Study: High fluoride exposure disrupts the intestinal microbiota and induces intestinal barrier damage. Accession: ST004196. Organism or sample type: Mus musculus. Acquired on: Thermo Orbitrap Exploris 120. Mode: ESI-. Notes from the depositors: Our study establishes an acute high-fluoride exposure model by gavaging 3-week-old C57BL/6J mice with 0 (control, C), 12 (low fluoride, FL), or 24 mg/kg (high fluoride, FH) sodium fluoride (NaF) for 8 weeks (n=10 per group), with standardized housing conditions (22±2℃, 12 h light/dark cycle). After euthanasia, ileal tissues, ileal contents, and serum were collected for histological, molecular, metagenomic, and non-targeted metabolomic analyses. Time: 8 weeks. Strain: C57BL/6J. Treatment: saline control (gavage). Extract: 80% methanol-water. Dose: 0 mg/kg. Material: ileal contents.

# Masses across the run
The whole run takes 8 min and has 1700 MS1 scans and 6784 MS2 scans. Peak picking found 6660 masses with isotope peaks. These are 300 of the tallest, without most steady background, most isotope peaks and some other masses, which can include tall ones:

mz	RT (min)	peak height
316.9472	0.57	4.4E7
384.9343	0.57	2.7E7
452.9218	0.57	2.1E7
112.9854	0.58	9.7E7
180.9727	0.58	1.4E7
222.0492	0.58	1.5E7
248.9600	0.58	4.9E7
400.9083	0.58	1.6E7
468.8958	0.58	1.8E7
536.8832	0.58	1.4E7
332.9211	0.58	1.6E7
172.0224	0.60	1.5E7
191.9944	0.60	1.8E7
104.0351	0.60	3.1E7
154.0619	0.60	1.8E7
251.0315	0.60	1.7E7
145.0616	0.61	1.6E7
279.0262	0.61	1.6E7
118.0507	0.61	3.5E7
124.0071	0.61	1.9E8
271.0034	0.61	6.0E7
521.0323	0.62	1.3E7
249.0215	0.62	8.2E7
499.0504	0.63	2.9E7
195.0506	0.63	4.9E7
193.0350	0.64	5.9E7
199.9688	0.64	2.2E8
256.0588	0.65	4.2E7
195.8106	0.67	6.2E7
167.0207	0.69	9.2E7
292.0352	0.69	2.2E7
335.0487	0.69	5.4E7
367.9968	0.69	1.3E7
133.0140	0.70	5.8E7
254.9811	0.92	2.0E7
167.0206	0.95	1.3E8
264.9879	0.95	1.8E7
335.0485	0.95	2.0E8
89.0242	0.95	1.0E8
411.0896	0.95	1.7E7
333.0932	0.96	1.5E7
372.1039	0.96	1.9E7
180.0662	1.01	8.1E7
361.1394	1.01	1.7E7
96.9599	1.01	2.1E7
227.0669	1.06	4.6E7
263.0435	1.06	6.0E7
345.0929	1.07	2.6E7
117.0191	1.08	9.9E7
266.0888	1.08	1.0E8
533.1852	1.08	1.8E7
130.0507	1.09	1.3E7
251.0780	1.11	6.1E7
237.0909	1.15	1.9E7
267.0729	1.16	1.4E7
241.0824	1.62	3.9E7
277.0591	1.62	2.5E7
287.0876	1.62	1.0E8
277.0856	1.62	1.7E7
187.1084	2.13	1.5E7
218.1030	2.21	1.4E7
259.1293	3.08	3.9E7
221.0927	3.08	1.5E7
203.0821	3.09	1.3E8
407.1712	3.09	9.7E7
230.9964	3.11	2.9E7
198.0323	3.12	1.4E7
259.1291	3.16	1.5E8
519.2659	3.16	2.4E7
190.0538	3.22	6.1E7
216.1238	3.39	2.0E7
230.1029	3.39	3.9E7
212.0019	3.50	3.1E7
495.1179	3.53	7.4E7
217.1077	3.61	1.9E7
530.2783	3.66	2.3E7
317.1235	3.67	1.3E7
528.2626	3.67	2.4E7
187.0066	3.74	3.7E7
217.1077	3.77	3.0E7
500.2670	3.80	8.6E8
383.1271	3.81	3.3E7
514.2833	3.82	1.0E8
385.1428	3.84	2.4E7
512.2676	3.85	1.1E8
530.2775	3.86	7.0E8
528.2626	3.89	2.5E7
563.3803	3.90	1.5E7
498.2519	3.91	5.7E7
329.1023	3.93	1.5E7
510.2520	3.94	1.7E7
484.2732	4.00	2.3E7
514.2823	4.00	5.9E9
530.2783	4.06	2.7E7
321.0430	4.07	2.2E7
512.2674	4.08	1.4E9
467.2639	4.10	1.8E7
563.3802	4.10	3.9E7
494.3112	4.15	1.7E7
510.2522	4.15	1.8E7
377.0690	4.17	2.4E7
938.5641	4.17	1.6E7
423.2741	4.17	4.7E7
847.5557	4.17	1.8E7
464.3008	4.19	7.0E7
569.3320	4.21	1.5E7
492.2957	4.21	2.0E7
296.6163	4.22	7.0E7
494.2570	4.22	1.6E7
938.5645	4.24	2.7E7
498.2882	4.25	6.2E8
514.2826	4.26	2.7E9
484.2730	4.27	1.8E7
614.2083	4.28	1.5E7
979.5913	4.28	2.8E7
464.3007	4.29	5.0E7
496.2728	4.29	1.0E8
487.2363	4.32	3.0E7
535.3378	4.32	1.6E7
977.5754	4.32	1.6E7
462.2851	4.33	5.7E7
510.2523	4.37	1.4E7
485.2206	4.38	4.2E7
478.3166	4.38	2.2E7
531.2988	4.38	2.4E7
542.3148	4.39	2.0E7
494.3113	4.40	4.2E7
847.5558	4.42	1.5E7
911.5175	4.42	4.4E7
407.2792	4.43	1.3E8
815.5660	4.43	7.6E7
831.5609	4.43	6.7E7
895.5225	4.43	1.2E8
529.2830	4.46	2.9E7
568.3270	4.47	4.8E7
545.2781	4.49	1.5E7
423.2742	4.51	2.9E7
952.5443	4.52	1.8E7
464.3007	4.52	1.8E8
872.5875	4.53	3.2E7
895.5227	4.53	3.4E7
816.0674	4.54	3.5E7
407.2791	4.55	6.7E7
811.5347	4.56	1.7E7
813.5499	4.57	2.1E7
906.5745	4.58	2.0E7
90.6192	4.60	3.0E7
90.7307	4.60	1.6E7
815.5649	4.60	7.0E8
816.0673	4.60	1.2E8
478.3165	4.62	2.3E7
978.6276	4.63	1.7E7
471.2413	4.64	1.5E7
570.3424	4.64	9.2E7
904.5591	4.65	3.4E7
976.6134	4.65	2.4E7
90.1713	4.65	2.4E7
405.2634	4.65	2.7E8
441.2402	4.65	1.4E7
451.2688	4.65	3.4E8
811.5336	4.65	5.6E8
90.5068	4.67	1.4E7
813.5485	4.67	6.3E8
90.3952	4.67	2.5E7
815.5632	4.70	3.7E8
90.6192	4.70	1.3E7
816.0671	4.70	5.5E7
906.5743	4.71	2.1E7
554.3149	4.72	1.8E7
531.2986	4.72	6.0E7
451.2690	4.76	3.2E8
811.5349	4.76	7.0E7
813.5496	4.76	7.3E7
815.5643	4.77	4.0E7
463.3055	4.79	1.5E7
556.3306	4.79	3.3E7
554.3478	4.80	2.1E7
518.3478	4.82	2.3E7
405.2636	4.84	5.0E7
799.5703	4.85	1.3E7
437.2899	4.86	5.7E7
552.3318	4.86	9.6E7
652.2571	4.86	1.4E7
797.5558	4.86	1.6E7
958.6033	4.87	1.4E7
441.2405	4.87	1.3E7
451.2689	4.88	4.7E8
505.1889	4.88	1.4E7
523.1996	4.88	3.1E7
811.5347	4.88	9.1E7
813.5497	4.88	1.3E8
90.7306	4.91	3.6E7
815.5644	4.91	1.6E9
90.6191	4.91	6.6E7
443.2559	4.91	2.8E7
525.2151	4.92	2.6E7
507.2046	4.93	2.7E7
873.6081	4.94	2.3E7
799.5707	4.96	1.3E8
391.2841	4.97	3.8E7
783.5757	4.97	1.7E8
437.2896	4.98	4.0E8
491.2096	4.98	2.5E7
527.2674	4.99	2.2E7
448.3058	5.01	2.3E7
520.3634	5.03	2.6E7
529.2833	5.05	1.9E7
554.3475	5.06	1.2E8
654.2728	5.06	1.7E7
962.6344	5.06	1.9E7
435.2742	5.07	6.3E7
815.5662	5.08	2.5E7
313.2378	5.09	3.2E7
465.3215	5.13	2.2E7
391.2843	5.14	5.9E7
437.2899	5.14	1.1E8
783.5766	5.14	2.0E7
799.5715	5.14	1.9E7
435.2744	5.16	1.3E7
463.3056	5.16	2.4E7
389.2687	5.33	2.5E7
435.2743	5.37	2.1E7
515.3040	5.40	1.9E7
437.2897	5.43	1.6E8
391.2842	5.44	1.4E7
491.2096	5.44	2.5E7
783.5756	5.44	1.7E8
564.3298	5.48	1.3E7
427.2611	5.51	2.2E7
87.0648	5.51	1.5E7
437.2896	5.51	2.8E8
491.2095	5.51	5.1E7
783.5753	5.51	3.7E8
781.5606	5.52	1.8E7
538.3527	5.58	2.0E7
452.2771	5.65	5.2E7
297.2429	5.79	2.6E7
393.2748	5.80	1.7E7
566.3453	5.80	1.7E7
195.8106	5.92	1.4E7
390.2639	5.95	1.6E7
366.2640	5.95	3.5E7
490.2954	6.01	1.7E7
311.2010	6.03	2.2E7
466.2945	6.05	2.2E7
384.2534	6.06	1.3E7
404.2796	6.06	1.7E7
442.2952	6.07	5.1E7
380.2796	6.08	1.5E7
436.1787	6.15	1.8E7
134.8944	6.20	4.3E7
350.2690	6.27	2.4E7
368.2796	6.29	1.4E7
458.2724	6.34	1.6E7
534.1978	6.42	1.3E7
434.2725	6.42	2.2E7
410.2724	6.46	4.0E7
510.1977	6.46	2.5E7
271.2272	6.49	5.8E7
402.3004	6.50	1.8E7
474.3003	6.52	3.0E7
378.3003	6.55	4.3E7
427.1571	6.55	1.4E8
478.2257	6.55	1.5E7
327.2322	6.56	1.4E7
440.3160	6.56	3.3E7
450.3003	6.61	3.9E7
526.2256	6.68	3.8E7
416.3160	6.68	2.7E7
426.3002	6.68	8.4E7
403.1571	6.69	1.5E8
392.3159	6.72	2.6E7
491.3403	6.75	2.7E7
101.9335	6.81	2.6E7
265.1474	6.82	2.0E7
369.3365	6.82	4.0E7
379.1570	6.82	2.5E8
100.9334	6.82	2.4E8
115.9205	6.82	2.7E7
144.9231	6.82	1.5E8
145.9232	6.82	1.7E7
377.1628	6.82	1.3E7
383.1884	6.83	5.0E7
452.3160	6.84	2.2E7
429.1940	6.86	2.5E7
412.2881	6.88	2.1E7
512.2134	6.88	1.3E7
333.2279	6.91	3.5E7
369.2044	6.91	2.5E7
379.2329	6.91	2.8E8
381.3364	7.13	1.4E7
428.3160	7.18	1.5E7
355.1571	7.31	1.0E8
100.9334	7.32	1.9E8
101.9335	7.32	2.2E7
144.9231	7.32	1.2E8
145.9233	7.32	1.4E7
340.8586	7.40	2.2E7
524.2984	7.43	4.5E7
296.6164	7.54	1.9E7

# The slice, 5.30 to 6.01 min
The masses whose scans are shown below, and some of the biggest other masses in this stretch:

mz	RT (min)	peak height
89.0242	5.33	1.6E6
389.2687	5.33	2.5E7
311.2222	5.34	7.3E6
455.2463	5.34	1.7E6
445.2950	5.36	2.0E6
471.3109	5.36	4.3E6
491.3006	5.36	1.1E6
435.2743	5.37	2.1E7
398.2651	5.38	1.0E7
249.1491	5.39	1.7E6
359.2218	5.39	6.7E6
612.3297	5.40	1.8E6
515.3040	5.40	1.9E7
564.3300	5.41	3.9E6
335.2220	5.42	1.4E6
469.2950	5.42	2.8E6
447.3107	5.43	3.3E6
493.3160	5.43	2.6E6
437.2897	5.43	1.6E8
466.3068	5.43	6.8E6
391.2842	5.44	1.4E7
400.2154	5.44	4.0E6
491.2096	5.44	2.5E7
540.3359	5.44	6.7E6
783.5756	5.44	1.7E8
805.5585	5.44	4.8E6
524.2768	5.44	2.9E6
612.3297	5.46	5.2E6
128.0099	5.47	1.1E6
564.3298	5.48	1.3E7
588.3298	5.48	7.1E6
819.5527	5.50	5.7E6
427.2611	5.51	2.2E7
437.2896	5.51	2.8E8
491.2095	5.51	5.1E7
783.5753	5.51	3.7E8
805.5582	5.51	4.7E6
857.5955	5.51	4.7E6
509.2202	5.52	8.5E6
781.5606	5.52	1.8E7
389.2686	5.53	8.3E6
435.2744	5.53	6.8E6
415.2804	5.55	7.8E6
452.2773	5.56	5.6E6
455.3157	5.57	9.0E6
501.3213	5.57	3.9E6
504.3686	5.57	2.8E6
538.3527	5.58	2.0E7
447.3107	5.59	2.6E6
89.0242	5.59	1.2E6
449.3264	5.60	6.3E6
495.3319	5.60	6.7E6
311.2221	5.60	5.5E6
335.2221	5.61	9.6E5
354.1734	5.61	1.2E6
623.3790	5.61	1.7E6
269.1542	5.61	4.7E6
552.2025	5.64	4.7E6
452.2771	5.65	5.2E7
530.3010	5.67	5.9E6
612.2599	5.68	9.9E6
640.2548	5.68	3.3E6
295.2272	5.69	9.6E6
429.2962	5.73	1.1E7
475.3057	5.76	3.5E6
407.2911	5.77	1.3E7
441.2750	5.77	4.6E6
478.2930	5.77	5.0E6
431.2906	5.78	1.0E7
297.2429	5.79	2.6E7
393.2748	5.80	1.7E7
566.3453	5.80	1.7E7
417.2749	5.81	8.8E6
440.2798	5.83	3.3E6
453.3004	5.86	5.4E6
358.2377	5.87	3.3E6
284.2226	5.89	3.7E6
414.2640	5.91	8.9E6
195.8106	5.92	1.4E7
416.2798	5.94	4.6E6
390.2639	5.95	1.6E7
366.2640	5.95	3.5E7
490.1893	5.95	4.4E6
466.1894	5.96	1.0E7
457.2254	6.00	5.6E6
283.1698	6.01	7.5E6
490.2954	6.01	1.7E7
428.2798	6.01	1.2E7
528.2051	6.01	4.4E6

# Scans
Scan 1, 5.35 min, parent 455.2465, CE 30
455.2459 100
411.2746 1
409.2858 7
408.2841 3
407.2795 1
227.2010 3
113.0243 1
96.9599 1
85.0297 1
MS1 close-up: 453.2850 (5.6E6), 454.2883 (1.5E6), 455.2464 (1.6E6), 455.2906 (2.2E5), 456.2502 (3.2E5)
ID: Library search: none. Formula: undetermined.

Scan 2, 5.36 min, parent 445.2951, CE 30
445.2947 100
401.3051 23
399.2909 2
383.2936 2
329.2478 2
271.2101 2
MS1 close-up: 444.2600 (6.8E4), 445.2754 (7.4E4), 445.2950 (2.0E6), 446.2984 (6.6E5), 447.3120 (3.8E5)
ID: Ion formula C27H41O5-; adduct and structure open. Estimated probability 1.00.
Fragment ions:
329.2478: C22H33O2-
383.2936: C26H39O2- loss of CH2O3
401.3051: C26H41O3- loss of CO2
445.2947: C27H41O5- precursor

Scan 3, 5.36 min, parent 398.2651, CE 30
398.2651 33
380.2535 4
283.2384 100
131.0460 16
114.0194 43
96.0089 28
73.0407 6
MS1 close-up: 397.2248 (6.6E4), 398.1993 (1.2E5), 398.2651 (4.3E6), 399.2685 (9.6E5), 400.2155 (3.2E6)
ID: Ion formula C20H36N3O5-; adduct and structure open. Estimated probability 1.00. Likely class: Carboxylic acids and derivatives.
Fragment ions:
73.0407: C2H5N2O-
96.0089: C4H2NO2-
114.0194: C4H4NO3-
131.0460: C4H7N2O3-
283.2384: C16H31N2O2-
398.2651: C20H36N3O5- precursor

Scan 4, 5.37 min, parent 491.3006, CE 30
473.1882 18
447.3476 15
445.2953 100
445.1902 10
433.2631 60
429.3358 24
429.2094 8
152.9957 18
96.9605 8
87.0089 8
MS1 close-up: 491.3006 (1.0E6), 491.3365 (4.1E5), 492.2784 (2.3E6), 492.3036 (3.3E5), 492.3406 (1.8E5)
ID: Ion formula C28H43O7-; adduct and structure open. This ion alone may not settle the call.

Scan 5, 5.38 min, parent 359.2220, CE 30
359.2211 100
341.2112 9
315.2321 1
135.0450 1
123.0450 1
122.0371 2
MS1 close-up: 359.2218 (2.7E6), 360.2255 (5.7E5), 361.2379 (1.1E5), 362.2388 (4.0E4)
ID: C22H31O4-; most likely C22H32O4 as [M-H]-. No structure assigned. Estimated probability 0.99.
Fragment ions:
122.0371: C7H6O2-•
123.0450: C7H7O2-
135.0450: C8H7O2-
315.2321: C21H31O2- loss of CO2
341.2112: C22H29O3- loss of H2O
359.2211: C22H31O4- precursor

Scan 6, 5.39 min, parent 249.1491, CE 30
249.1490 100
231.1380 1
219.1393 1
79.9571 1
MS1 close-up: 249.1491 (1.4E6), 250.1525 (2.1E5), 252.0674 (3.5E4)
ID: Ion formula C15H21O3-; adduct and structure open. Estimated probability 0.99.
Fragment ions:
219.1393: C14H19O2- loss of CH2O
231.1380: C15H19O2- loss of H2O
249.1490: C15H21O3- precursor

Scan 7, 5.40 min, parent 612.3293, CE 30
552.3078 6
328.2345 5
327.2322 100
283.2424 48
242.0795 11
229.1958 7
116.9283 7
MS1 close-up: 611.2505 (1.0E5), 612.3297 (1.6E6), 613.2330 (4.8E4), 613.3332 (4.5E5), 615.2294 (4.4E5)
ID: [M+HCOO]- of LPC 22:6, C30H50NO7P (rule-based lipid annotation).
Fragment ions:
229.1958: C17H25-
242.0795: C7H17NO6P-
283.2424: C21H31-
327.2322: C22H31O2-
552.3078: C29H47NO7P- loss of C2H4O2

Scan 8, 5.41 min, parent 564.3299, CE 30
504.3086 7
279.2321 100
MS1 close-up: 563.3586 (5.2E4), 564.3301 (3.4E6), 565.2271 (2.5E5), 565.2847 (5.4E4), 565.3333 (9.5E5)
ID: Fragments are those of a lysophosphatidylcholine. Mass fits LPC 18:2, C26H50NO7P, as [M+HCOO]-.
Fragment ions:
279.2321: C18H31O2-
504.3086: C25H47NO7P- loss of C2H4O2

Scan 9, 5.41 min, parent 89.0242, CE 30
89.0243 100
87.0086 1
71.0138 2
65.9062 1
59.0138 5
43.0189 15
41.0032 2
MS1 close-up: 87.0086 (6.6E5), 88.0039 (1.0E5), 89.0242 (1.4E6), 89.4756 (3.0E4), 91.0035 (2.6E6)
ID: Ion formula C3H5O3-; adduct and structure open. Estimated probability 1.00.
Fragment ions:
41.0032: C2HO- loss of CH4O2
43.0189: C2H3O- loss of CH2O2
59.0138: C2H3O2- loss of CH2O
71.0138: C3H3O2- loss of H2O
89.0243: C3H5O3- precursor

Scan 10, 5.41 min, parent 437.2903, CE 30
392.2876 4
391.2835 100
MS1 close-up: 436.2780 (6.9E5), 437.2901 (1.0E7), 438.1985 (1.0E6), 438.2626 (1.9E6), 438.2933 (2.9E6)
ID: Ion formula C25H41O6-; adduct and structure open. Estimated probability 1.00. Likely class: Steroids and steroid derivatives.
Fragment ions:
391.2835: C24H39O4- loss of CH2O2

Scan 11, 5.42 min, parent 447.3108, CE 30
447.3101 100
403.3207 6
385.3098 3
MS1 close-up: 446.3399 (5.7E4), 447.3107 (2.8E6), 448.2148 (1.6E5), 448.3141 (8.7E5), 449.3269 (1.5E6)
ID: Ion formula C27H43O5-; adduct and structure open. Estimated probability 1.00. Likely class: Steroids and steroid derivatives.
Fragment ions:
385.3098: C26H41O2- loss of CH2O3
403.3207: C26H43O3- loss of CO2
447.3101: C27H43O5- precursor

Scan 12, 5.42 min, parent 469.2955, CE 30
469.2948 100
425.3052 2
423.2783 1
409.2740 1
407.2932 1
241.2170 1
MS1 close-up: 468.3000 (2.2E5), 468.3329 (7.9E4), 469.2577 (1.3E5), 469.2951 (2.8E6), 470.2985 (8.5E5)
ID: Ion formula C29H41O5-; adduct and structure open. Estimated probability 0.99.
Fragment ions:
241.2170: C15H29O2-
409.2740: C27H37O3- loss of C2H4O2
425.3052: C28H41O3- loss of CO2
469.2948: C29H41O5- precursor

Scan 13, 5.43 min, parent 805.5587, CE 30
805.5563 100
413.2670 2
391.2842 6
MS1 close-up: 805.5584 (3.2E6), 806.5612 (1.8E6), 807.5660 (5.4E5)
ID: Comes out with scan 10, and together they fit one molecule, C24H40O4, as [M+HCOO]- there and [2M+Na-2H]- here. That would make the ion C48H78NaO8-.
Fragment ions:
391.2842: C24H39O4-
413.2670: C24H38NaO4-
805.5563: C48H78NaO8- precursor

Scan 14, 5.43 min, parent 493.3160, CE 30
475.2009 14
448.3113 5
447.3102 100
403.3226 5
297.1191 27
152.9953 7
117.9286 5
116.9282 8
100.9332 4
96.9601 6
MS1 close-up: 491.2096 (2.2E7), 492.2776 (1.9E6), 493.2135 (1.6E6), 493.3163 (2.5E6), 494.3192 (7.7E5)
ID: Ion formula C28H45O7-; adduct and structure open. Estimated probability 0.97.
Fragment ions:
447.3102: C27H43O5- loss of CH2O2

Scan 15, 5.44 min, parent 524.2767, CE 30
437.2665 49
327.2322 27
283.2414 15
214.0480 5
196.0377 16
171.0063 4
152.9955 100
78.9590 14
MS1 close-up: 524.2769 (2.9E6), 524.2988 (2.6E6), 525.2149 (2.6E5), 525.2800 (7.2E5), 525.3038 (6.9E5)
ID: Level 3: LPE 22:6 | C27H44NO7P | [M-H]-.
Fragment ions:
78.9590: O3P-
152.9955: C3H6O5P-
171.0063: C3H8O6P-
196.0377: C5H11NO5P-
214.0480: C5H13NO6P-
327.2322: C22H31O2-

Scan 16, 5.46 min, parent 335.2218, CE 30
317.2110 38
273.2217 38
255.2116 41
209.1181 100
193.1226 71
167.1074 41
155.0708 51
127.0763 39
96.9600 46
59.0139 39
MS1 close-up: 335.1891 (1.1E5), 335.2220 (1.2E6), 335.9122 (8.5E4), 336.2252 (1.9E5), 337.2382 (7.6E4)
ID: C20H31O4-; most likely C20H32O4 as [M-H]-. No structure assigned. Estimated probability 0.97. Likely class: Fatty Acyls.
Fragment ions:
59.0139: C2H3O2-
127.0763: C7H11O2-
155.0708: C8H11O3-
167.1074: C10H15O2-
193.1226: C12H17O2-
209.1181: C12H17O3-
255.2116: C19H27- loss of CH4O4
273.2217: C19H29O- loss of CH2O3
317.2110: C20H29O3- loss of H2O

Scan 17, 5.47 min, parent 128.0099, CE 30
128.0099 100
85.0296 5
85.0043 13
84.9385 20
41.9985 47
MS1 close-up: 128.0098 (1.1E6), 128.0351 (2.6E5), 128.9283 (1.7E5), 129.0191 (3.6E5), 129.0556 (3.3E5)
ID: Ion formula C3H2N3O3-; adduct and structure open. Estimated probability 1.00.
Fragment ions:
41.9985: CNO- loss of C2H2N2O2
85.0043: C2HN2O2- loss of HNCO
128.0099: C3H2N3O3- precursor

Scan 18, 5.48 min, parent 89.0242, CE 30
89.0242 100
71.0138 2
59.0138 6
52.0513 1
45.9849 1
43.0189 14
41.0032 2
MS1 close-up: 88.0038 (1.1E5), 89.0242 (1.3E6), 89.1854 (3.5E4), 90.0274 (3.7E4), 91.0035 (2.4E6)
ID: Ion formula C3H5O3-; adduct and structure open. Estimated probability 1.00.
Fragment ions:
41.0032: C2HO- loss of CH4O2
43.0189: C2H3O- loss of CH2O2
59.0138: C2H3O2- loss of CH2O
71.0138: C3H3O2- loss of H2O
89.0242: C3H5O3- precursor

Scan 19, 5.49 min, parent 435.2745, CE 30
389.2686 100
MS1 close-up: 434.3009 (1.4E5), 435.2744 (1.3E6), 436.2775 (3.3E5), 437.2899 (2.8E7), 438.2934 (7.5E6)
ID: Ion formula C25H39O6-; adduct and structure open. Estimated probability 1.00. Likely class: Steroids and steroid derivatives.
Fragment ions:
389.2686: C24H37O4- loss of CH2O2

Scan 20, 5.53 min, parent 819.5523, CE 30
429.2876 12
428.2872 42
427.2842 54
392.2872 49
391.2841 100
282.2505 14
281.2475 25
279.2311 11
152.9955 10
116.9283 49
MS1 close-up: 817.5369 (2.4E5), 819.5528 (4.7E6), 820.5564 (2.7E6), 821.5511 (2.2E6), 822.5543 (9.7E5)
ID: Ion formula C48H80ClO8-; adduct and structure open. This ion alone may not settle the call. Estimated probability 0.93.
Fragment ions:
152.9955: C4H6ClO4-
281.2475: C18H33O2-
391.2841: C24H39O4-
427.2842: C27H39O4-

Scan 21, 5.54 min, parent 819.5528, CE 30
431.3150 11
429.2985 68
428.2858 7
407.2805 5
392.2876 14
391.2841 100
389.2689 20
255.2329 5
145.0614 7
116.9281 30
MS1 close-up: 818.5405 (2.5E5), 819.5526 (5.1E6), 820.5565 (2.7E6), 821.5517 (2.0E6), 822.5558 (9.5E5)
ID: Ion formula C48H80ClO8-; adduct and structure open. This ion alone may not settle the call. Estimated probability 0.93.
Fragment ions:
255.2329: C16H31O2-
389.2689: C24H37O4-
391.2841: C24H39O4-
407.2805: C24H39O5-
431.3150: C27H43O4-

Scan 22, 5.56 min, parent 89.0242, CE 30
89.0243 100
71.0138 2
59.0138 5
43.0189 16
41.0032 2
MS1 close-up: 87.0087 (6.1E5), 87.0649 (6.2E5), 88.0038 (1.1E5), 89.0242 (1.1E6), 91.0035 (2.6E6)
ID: Ion formula C3H5O3-; adduct and structure open. Estimated probability 1.00.
Fragment ions:
41.0032: C2HO- loss of CH4O2
43.0189: C2H3O- loss of CH2O2
59.0138: C2H3O2- loss of CH2O
71.0138: C3H3O2- loss of H2O
89.0243: C3H5O3- precursor

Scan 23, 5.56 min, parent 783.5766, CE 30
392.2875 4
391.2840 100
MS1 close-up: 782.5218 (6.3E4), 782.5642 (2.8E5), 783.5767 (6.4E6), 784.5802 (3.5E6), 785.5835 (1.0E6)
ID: Elutes with scan 20, and together they fit one molecule, C48H80O8, as [M+Cl]- there and [M-H]- here. So this ion is probably C48H79O8-.
Fragment ions:
391.2840: C24H39O4-

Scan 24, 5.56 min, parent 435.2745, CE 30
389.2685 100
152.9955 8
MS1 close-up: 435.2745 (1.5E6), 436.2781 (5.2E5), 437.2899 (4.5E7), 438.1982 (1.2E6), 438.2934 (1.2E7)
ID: Ion formula C25H39O6-; adduct and structure open. Estimated probability 0.98. Likely class: Steroids and steroid derivatives.
Fragment ions:
389.2685: C24H37O4- loss of CH2O2

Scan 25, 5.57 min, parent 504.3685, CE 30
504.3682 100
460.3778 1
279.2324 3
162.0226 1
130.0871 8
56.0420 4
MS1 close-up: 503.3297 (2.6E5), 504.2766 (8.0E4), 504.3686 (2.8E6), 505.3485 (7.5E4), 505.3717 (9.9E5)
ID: C30H50NO5-; most likely C30H51NO5 as [M-H]-. No structure assigned. Estimated probability 0.99. Likely class: Steroids and steroid derivatives.
Ranked candidates for C30H51NO5 [M-H]-:
6% leucinodeoxycholic acid, CC(C)CC(NC(=O)CCC(C)C1CCC2C3CCC4CC(O)CCC4(C)C3CC(O)C12C)C(=O)O
5% CC(CCC(=O)NCCCCCC(=O)O)C1CCC2C3C(O)CC4CC(O)CCC4(C)C3CCC12C
4% Leucine conjugated chenodeoxycholic acid, CC(C)CC(NC(=O)CCC(C)C1CCC2C3C(O)CC4CC(O)CCC4(C)C3CCC12C)C(=O)O
3% CC(C)CC(NC(=O)CCC(C)C1CCC2C3CC(O)C4CC(O)CCC4(C)C3CCC12C)C(=O)O (in silico)
82% other
Fragment ions:
130.0871: C6H12NO2-
279.2324: C18H31O2-
460.3778: C29H50NO3- loss of CO2
504.3682: C30H50NO5- precursor

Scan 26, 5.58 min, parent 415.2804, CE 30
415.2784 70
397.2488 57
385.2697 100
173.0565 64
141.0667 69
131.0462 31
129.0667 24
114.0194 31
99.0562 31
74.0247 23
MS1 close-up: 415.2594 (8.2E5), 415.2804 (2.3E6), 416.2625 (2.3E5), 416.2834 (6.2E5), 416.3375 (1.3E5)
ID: C21H39N2O6-; most likely C21H40N2O6 as [M-H]-. No structure assigned. Estimated probability 0.97. Likely class: Carboxylic acids and derivatives.
Ranked candidates for C21H40N2O6 [M-H]-:
15% CCCCCCCCCCCCCC(O)CC(=O)NCC(=O)NC(CO)C(=O)O (in silico)
3% CC(C)CCCCCCCCCCC(O)CC(=O)NCC(=O)NC(CO)C(=O)O (in silico)
82% other
Fragment ions:
74.0247: C2H4NO2-
99.0562: C4H7N2O-
114.0194: C4H4NO3-
129.0667: C5H9N2O2-
131.0462: C4H7N2O3-
141.0667: C6H9N2O2-
173.0565: C6H9N2O4-
385.2697: C20H37N2O5- loss of CH2O
415.2784: C21H39N2O6- precursor

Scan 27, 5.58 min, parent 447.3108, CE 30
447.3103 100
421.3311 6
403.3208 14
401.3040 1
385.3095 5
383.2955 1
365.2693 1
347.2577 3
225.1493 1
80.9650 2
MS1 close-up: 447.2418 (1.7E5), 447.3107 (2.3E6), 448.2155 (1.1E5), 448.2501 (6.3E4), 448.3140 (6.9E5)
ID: Ion formula C27H43O5-; adduct and structure open. Estimated probability 1.00. Likely class: Steroids and steroid derivatives.
Fragment ions:
225.1493: C13H21O3-
347.2577: C22H35O3-
365.2693: C22H37O4- loss of C5H6O
383.2955: C26H39O2- loss of CH2O2 + H2O
385.3095: C26H41O2- loss of CH2O3
403.3208: C26H43O3- loss of CO2
447.3103: C27H43O5- precursor

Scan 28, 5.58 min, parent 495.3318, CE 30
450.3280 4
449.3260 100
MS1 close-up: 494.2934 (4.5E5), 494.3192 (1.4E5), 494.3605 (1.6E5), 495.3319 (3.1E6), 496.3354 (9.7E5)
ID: Ion formula C28H47O7-; adduct and structure open. Estimated probability 0.97. Likely class: Steroids and steroid derivatives.
Fragment ions:
449.3260: C27H45O5- loss of CH2O2

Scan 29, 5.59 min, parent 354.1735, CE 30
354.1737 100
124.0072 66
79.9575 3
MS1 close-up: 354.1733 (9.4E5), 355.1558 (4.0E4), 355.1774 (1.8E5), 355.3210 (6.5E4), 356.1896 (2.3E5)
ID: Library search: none. Tentative formulas, best first: C18H28NO4S-, score 0.68. If right, neutral C18H29NO4S, [M-H]-.

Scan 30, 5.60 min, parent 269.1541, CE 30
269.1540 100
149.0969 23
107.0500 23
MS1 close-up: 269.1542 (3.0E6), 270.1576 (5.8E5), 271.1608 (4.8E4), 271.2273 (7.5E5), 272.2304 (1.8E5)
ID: C18H21O2-; most likely C18H22O2 as [M-H]-. No structure assigned. Estimated probability 1.00. Likely class: Benzene and substituted derivatives.
Fragment ions:
107.0500: C7H7O-
149.0969: C10H13O-
269.1540: C18H21O2- precursor

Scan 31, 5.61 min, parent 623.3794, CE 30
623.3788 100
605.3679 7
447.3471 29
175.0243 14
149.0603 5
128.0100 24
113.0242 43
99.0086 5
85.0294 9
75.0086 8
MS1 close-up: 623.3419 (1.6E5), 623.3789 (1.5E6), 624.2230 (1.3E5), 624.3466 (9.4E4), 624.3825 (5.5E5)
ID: Ion formula C34H55O10-; adduct and structure open. Estimated probability 0.98.
Fragment ions:
75.0086: C2H3O3-
85.0294: C4H5O2-
99.0086: C4H3O3-
113.0242: C5H5O3-
149.0603: C9H9O2-
175.0243: C6H7O6-
447.3471: C28H47O4-
605.3679: C34H53O9- loss of H2O
623.3788: C34H55O10- precursor

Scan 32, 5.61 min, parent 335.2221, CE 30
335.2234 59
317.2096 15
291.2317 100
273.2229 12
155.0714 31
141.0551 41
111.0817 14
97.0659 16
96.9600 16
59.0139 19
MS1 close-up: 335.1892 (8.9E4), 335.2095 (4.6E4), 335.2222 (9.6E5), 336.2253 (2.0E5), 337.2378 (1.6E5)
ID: C20H31O4-; most likely C20H32O4 as [M-H]-. No structure assigned. Estimated probability 0.98.
Fragment ions:
59.0139: C2H3O2-
97.0659: C6H9O-
111.0817: C7H11O-
141.0551: C7H9O3-
155.0714: C8H11O3-
291.2317: C19H31O2- loss of CO2
335.2234: C20H31O4- precursor

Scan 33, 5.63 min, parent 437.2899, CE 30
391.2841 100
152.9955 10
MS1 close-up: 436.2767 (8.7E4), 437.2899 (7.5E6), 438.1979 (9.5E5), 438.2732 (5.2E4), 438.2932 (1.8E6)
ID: Ion formula C25H41O6-; adduct and structure open. Estimated probability 1.00. Likely class: Steroids and steroid derivatives.
Fragment ions:
391.2841: C24H39O4- loss of CH2O2

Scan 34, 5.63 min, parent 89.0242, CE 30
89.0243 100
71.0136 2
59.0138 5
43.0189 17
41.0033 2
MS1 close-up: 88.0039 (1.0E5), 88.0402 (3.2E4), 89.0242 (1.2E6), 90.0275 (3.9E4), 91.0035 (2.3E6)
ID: Ion formula C3H5O3-; adduct and structure open. Estimated probability 1.00.
Fragment ions:
41.0033: C2HO- loss of CH4O2
43.0189: C2H3O- loss of CH2O2
59.0138: C2H3O2- loss of CH2O
71.0136: C3H3O2- loss of H2O
89.0243: C3H5O3- precursor

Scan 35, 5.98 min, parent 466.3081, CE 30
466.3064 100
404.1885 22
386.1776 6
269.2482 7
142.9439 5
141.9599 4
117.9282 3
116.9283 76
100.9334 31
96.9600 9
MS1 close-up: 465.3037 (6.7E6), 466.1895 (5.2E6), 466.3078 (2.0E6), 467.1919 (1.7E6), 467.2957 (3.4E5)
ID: Ion formula probably C27H45O4S-. The selected precursor is its M+1 isotope peak. The spectrum may be mixed.

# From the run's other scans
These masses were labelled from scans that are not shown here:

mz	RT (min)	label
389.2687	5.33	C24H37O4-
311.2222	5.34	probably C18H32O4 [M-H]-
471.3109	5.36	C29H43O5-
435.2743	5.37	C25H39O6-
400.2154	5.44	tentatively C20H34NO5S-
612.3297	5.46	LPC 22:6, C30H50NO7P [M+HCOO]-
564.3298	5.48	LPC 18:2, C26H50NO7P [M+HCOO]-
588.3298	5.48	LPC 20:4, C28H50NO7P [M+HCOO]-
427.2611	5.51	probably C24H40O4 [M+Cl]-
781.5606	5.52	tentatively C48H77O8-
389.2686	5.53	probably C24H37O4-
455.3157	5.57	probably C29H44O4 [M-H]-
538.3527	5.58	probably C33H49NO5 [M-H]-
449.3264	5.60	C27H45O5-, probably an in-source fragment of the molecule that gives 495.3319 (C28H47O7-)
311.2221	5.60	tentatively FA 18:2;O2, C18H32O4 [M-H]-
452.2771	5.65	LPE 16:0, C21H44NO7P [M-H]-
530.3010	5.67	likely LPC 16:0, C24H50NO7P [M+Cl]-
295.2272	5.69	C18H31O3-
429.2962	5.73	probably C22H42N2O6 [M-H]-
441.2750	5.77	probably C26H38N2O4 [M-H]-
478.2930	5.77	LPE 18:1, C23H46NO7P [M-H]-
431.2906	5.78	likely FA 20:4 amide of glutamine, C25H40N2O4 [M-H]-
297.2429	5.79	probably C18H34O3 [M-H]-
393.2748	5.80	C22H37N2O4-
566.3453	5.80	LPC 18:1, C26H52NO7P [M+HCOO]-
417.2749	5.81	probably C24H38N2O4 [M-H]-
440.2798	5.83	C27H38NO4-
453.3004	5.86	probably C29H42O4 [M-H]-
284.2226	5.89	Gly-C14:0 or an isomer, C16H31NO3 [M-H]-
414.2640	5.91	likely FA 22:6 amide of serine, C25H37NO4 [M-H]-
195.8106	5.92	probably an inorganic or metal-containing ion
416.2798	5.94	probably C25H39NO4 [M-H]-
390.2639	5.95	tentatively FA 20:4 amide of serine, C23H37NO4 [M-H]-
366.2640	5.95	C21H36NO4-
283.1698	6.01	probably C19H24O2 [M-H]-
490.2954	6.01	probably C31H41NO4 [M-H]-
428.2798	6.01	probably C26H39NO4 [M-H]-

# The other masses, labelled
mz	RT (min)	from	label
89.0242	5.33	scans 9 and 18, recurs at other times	C3H5O3- (perhaps background, or a peak's tail)
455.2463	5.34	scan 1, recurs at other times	not assigned (perhaps background, or a peak's tail)
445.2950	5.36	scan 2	C27H41O5-
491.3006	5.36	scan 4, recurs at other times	probably C28H43O7- (perhaps background, or a peak's tail)
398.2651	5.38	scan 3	C20H36N3O5-
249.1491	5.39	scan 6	C15H21O3-
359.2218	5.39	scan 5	probably C22H32O4 [M-H]-
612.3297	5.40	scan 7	LPC 22:6, C30H50NO7P [M+HCOO]-
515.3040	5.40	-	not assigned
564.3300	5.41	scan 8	LPC 18:2, C26H50NO7P [M+HCOO]-
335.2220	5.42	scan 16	probably C20H32O4 [M-H]-
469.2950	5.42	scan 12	C29H41O5-
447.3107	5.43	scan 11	C27H43O5-
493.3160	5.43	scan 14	C28H45O7-
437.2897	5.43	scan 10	C25H41O6-, which with 391.2842, 783.5756 and 805.5585 fits [M+HCOO]- of C24H40O4
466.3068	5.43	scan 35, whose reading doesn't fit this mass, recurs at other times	not assigned (perhaps background, or a peak's tail)
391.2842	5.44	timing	probably [M-H]- of the molecule that gives 437.2897 (C24H40O4)
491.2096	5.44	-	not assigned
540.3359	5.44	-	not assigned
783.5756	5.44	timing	probably [2M-H]- of the molecule that gives 437.2897 (C24H40O4)
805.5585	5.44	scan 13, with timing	probably [2M+Na-2H]- of the molecule that gives 437.2897 (C24H40O4)
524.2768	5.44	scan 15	LPE 22:6, C27H44NO7P [M-H]-
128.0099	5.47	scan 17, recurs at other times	C3H2N3O3- (perhaps background, or a peak's tail)
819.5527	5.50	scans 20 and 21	probably C48H80ClO8-
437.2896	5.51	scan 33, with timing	probably [M+HCOO]- of the molecule that gives 427.2611 (C24H40O4)
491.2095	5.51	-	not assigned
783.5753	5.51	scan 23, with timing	probably [2M-H]- of the molecule that gives 427.2611 (C24H40O4)
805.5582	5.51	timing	probably [2M+Na-2H]- of the molecule that gives 427.2611 (C24H40O4)
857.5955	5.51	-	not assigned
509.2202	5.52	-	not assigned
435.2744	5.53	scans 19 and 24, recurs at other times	C25H39O6- (perhaps background, or a peak's tail)
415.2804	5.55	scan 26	probably C21H40N2O6 [M-H]-
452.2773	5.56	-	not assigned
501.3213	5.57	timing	probably [M+HCOO]- of the molecule that gives 455.3157 (C29H44O4)
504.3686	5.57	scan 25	probably C30H51NO5 [M-H]-
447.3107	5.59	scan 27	C27H43O5-
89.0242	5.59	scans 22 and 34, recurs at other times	C3H5O3- (perhaps background, or a peak's tail)
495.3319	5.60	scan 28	C28H47O7-
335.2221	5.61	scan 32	probably C20H32O4 [M-H]-
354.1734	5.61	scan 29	not assigned
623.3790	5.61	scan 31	C34H55O10-
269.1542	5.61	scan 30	probably C18H22O2 [M-H]-
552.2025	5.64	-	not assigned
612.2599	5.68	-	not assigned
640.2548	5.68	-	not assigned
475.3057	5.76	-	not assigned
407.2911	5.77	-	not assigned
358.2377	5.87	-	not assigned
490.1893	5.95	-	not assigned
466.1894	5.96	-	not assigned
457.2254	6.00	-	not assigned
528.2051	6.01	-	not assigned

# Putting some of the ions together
- At 5.43 min, 4 masses probably come from one molecule, C24H40O4: 437.2897 [M+HCOO]-, 391.2842 [M-H]-, 783.5756 [2M-H]- and 805.5585 [2M+Na-2H]-.
- At 5.51 min, 4 masses probably come from one molecule, C24H40O4: 427.2611 [M+Cl]-, 437.2896 [M+HCOO]-, 783.5753 [2M-H]- and 805.5582 [2M+Na-2H]-.
- At 5.57 min, 2 masses probably come from one molecule, C29H44O4: 455.3157 [M-H]- and 501.3213 [M+HCOO]-.